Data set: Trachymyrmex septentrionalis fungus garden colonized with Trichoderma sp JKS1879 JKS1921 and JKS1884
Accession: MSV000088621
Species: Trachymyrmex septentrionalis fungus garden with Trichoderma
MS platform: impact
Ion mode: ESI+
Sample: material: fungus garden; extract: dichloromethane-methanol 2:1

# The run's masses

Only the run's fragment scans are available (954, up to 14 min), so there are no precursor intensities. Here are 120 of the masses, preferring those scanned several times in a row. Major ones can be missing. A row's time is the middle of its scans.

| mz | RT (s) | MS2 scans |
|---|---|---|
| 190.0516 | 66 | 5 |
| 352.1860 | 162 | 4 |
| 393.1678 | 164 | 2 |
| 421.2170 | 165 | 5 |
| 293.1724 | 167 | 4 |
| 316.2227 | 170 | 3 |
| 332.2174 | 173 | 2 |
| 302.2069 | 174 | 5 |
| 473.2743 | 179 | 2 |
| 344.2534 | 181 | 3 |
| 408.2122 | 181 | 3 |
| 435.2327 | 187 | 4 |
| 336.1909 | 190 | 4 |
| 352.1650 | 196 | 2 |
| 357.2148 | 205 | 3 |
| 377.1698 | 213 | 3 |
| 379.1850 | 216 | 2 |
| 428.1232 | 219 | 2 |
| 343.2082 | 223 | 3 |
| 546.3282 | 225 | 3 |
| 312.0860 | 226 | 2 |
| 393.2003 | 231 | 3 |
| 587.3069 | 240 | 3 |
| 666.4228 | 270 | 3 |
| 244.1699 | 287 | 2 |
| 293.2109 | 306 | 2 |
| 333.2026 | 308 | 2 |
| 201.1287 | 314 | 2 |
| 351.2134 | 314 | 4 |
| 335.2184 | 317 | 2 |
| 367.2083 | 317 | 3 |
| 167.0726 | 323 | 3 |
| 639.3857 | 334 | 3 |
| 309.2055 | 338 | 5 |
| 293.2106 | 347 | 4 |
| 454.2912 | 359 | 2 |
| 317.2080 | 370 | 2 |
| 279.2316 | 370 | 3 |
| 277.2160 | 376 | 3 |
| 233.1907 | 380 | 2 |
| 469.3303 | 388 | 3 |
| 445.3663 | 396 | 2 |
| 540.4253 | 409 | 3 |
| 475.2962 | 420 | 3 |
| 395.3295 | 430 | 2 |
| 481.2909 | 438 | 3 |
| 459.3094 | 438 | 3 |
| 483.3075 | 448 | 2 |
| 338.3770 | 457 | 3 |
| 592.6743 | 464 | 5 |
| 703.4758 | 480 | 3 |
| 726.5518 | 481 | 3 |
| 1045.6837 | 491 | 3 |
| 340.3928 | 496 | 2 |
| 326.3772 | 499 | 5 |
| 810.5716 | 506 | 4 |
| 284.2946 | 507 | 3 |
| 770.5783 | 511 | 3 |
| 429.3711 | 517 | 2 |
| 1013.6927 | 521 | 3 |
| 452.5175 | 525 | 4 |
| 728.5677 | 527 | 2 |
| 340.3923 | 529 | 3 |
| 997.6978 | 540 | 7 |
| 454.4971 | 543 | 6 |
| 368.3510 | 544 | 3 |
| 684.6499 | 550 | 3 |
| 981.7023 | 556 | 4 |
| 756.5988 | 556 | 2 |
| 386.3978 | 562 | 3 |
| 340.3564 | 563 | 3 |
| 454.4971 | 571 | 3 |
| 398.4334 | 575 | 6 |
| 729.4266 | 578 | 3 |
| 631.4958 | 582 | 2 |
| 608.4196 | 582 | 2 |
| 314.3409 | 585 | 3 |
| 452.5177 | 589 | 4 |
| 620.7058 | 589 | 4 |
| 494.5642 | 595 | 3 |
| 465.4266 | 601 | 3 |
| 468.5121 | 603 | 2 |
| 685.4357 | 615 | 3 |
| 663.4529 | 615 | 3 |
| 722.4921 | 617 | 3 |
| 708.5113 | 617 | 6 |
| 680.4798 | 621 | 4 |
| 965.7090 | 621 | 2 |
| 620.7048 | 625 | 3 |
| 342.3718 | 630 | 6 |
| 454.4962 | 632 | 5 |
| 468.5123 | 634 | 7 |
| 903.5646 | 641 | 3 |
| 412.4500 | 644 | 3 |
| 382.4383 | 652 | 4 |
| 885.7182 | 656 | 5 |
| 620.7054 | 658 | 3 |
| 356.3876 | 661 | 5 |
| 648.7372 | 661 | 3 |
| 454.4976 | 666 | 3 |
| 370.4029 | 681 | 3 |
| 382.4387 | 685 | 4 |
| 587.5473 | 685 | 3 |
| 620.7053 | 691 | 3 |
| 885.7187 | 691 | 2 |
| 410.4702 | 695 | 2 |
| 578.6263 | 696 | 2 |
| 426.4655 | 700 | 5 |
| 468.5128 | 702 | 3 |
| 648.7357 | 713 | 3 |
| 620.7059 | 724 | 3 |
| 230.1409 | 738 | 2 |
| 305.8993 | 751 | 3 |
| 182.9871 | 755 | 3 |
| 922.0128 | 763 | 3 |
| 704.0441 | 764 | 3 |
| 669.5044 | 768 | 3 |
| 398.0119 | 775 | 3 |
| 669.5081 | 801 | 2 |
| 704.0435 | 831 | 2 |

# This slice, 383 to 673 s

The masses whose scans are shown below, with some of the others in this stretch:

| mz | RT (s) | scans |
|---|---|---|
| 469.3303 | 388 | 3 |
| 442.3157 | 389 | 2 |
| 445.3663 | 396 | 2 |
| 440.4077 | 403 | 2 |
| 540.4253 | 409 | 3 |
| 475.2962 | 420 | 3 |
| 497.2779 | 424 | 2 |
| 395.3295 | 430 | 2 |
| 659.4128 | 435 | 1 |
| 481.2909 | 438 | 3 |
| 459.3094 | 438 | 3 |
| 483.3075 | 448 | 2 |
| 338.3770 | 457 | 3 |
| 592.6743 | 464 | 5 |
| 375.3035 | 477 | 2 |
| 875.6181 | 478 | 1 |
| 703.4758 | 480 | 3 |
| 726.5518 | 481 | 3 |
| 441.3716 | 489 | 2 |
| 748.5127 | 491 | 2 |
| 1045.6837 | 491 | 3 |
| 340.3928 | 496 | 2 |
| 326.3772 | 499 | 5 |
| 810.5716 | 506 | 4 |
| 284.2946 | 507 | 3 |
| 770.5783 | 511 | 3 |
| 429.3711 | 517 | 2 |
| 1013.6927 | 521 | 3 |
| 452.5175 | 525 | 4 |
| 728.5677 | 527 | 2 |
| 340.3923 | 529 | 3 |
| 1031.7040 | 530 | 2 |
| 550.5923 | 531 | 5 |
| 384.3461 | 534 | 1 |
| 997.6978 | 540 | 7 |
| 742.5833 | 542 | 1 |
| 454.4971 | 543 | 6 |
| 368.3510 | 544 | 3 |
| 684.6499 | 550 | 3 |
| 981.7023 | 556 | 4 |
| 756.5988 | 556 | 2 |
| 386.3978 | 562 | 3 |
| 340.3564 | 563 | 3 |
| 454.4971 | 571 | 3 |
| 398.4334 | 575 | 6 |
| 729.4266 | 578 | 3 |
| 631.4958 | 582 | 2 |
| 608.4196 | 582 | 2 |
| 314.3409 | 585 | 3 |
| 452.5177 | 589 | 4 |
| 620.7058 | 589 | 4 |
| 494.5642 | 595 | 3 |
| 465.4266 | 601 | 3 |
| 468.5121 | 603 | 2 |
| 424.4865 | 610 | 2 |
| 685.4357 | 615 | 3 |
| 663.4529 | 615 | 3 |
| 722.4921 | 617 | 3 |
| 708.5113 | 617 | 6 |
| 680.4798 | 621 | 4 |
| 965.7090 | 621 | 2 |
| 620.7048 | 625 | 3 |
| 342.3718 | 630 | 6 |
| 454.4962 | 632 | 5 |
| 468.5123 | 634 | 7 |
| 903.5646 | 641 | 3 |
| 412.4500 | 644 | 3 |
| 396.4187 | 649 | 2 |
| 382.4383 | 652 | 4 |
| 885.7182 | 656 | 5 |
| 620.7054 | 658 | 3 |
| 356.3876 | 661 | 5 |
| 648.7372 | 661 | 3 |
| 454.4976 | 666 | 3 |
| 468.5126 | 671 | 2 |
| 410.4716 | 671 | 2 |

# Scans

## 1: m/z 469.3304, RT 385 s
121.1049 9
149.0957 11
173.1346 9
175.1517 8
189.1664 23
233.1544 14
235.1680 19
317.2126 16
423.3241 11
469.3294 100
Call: The ion at 235.1680 would be the monomer if this is a proton-bound dimer. By mass alone: 173.1346 C13H17+. Formula: undetermined. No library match.

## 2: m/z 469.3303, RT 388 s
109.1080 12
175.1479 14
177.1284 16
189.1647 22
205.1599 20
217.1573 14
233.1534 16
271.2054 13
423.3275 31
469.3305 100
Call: Losses from the precursor: CH2O2 to 423.3275. Composition C30H45O4+; not identified further.

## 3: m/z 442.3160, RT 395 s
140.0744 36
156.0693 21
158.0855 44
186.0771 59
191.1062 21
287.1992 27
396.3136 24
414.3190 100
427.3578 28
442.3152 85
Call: Losses from the precursor: CH2O2 to 396.3136. Best ion formula, uncertain: C24H44NO6+. This scan alone may not settle the call.

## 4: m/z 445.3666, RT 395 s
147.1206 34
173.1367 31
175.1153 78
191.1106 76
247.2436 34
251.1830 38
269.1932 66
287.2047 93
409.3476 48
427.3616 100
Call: Losses from the precursor: H2O to 427.3616, 2 H2O to 409.3476. Formula: undetermined. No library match.

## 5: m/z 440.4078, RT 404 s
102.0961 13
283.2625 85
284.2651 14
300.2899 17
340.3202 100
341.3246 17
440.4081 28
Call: Composition C27H54NO3+; not identified further. This scan alone may not settle the call.

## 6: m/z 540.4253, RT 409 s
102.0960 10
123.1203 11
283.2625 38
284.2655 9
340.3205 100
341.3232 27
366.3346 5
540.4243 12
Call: Ion C31H58NO6+, likely [M+H]+ of C31H57NO6; structure open. Confidence 0.81. Likely class: Fatty Acyls.
Ranked candidates for C31H57NO6 [M+H]+: CCCCCCCCCCCCCCCC(=O)OCCN1C(C)(C)CC(OC(=O)CCC(=O)O)CC1(C)C (in silico) 0.23 | not listed 0.77

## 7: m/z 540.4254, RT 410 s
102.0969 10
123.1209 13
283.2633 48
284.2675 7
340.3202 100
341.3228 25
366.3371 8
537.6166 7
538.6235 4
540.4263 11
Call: Assigned product ions: 366.3371 C23H44NO2+, 340.3202 C21H42NO2+, 283.2633 C18H35O2+. Ion C31H58NO6+, likely [M+H]+ of C31H57NO6; structure open. Confidence 0.81. Likely class: Fatty Acyls.
Ranked candidates for C31H57NO6 [M+H]+: CCCCCCCCCCCCCCCC(=O)OCCN1C(C)(C)CC(OC(=O)CCC(=O)O)CC1(C)C (in silico) 0.23 | not listed 0.77

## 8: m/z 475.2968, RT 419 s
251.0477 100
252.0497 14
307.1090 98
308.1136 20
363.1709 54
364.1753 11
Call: Ion C28H44O4P+, likely [M+H]+ of C28H43O4P; structure open. Confidence 0.90. Likely class: Organic phosphoric acids and derivatives.

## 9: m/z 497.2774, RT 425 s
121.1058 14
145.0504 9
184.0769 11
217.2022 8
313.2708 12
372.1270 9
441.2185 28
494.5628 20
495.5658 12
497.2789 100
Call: Elutes with scan 8, and the two masses fit one molecule, C28H43O4P, as [M+H]+ there and [M+Na]+ here. From this scan alone: Losses from the precursor: C4H8 to 441.2185. Formula: undetermined. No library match.

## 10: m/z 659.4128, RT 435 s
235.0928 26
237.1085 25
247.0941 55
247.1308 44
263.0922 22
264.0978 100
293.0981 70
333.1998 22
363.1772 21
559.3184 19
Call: Formula: undetermined. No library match.

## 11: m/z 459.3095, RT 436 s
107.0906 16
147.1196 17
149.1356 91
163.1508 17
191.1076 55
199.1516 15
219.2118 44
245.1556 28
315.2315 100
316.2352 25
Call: Best ion formula, uncertain: C28H43O5+. The call may need more than this one scan. Confidence 0.67.

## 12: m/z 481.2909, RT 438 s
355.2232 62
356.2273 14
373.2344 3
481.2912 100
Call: Composition C28H42NaO5+; not identified further. This ion alone may not settle the call.

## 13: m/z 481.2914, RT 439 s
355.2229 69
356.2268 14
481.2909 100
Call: Composition C28H42NaO5+; not identified further. This ion alone may not settle the call.

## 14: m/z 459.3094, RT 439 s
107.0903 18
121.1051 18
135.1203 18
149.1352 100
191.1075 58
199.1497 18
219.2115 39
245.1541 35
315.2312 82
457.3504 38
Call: Formula: undetermined. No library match.

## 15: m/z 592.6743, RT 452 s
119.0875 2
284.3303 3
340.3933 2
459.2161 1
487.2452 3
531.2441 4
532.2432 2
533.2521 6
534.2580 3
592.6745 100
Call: Best ion formula, uncertain: C41H86N+. This scan alone may not settle the call.

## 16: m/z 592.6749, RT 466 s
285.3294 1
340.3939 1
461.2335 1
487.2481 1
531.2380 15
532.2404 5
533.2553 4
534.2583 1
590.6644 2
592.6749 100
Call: Best ion formula, uncertain: C41H86N+.

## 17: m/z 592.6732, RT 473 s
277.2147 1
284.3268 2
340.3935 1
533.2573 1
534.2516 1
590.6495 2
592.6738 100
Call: Best ion formula, uncertain: C41H86N+. This scan alone may not settle the call.

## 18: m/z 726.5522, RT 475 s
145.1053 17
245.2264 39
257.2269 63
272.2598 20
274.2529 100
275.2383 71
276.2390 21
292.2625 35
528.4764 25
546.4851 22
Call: Ion C41H76NO9+, likely [M+H]+ of C41H75NO9; structure open. Confidence 0.96. Likely class: Sphingolipids.

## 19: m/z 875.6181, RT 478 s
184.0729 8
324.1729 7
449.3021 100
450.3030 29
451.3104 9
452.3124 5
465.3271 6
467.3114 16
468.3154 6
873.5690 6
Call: Best ion formula, uncertain: C56H84NaO6+. Confidence 0.82. Likely class: Steroids and steroid derivatives.

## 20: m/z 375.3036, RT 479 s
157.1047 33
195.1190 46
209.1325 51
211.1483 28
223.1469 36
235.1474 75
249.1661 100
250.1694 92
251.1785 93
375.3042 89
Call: Best ion formula, uncertain: C28H39+. This ion alone may not settle the call.

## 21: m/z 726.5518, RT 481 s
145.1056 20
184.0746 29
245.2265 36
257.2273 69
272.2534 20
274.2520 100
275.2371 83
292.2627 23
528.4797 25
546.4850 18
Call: Ion C41H76NO9+, likely [M+H]+ of C41H75NO9; structure open. Confidence 0.94. Likely class: Sphingolipids.

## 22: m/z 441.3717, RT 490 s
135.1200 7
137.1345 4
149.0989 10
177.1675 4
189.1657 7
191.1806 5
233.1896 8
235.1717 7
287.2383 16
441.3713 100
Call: By mass alone: 137.1345 C10H17+. Formula: undetermined. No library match.

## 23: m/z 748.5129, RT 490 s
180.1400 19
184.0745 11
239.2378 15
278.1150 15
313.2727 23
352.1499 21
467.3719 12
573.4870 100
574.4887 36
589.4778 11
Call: Best ion formula, uncertain: C39H75NO10P+. Confidence 0.55.

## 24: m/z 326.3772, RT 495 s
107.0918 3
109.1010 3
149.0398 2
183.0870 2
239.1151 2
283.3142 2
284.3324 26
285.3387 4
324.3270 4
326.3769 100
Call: Losses from the precursor: C3H6 to 284.3324. Tentative formulas, best first: C22H48N+, score 0.42. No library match.

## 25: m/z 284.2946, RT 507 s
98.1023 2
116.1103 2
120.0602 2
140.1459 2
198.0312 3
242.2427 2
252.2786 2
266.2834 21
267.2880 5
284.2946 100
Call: Composition C18H38NO+; not identified further. This scan alone may not settle the call.

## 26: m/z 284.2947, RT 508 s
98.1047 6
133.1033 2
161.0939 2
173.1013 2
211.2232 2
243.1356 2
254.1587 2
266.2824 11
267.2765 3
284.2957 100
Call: Composition C18H38NO+; not identified further.

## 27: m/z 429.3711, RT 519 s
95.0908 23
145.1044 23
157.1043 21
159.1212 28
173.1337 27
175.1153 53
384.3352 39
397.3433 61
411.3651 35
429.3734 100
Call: Losses from the precursor: H2O to 411.3651. Composition C29H49O2+; not identified further.

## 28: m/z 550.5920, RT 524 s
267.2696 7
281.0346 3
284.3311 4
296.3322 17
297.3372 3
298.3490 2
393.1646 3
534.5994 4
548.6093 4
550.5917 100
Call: Best ion formula, uncertain: C37H76NO+. Confidence 0.80.

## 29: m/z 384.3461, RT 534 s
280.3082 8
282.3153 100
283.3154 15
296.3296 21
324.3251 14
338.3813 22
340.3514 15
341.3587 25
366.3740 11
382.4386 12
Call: Composition C23H46NO3+; not identified further.

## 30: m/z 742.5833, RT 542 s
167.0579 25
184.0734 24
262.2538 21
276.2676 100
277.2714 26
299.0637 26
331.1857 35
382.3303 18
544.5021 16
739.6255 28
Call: Best ion formula, uncertain: C42H80NO9+.

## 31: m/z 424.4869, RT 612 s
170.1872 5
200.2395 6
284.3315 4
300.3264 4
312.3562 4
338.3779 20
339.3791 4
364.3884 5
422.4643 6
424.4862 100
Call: Composition C29H62N+; not identified further.

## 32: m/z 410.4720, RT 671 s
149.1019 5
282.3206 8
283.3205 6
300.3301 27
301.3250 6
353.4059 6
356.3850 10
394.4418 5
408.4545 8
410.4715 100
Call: Best ion formula, uncertain: C28H60N+.

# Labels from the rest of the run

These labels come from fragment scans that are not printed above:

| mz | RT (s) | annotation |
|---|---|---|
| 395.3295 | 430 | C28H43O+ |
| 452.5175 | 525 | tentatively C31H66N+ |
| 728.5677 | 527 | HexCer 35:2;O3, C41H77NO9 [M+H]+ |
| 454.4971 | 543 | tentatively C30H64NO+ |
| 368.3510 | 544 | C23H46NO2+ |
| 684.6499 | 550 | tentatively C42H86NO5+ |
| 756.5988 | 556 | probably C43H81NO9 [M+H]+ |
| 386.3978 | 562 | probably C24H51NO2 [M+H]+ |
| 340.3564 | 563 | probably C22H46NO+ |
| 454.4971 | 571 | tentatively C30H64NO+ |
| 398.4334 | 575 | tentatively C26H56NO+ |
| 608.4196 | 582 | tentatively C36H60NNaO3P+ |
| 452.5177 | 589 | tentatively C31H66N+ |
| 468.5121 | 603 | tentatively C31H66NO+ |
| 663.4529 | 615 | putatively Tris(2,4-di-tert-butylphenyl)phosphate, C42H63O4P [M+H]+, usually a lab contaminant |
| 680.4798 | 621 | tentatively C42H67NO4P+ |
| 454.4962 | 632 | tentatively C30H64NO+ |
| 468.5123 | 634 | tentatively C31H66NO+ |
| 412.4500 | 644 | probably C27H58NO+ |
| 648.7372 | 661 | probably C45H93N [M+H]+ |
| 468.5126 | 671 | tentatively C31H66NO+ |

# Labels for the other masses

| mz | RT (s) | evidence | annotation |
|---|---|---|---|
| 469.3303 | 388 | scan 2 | probably C30H45O4+ |
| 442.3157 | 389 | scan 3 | tentatively C24H44NO6+ |
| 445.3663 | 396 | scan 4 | unassigned |
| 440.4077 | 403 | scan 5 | probably C27H54NO3+ |
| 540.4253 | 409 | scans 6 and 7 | probably C31H57NO6 [M+H]+ |
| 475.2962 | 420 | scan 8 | probably C28H43O4P [M+H]+ |
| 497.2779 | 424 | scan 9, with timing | probably [M+Na]+ of the molecule that gives 475.2962 (C28H43O4P) |
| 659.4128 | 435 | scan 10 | unassigned |
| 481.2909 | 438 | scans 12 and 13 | probably C28H42NaO5+ |
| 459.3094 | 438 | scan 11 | tentatively C28H43O5+ |
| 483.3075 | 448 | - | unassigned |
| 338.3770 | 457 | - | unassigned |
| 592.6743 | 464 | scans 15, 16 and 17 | tentatively C41H86N+ |
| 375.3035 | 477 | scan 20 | tentatively C28H39+ |
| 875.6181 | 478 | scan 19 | tentatively C56H84NaO6+ |
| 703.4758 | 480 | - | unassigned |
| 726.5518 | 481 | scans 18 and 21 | probably C41H75NO9 [M+H]+ |
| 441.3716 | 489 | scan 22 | unassigned |
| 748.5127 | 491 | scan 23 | tentatively C39H75NO10P+ |
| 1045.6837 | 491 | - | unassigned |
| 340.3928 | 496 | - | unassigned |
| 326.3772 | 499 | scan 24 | unassigned |
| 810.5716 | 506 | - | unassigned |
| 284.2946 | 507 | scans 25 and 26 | probably C18H38NO+ |
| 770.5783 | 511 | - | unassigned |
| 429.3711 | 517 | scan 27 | probably C29H49O2+ |
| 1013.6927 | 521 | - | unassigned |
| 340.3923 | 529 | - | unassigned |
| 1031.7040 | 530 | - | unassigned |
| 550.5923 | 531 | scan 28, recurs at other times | tentatively C37H76NO+ (perhaps background, or a peak's tail) |
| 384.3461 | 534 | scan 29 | probably C23H46NO3+ |
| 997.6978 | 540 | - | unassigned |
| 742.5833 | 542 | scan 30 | tentatively C42H80NO9+ |
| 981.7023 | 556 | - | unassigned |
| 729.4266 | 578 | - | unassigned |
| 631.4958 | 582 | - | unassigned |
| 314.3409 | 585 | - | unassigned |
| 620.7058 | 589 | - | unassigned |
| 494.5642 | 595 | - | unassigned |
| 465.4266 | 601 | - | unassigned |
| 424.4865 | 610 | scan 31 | probably C29H62N+ |
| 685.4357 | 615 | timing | probably [M+Na]+ of the molecule that gives 663.4529 (putatively Tris(2,4-di-tert-butylphenyl)phosphate), usually a lab contaminant |
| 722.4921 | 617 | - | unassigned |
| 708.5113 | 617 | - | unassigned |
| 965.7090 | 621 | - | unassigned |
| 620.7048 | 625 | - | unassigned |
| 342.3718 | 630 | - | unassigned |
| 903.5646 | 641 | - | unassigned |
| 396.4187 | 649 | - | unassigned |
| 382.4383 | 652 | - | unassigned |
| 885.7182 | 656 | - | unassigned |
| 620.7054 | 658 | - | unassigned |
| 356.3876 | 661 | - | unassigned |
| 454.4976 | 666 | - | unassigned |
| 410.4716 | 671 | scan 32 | tentatively C28H60N+ |

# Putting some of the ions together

- At 420 s, 2 masses probably come from one molecule, C28H43O4P: 475.2962 [M+H]+ and 497.2779 [M+Na]+.
- At 615 s, 2 masses probably come from one molecule, putatively Tris(2,4-di-tert-butylphenyl)phosphate (C42H63O4P), usually a lab contaminant: 663.4529 [M+H]+ and 685.4357 [M+Na]+.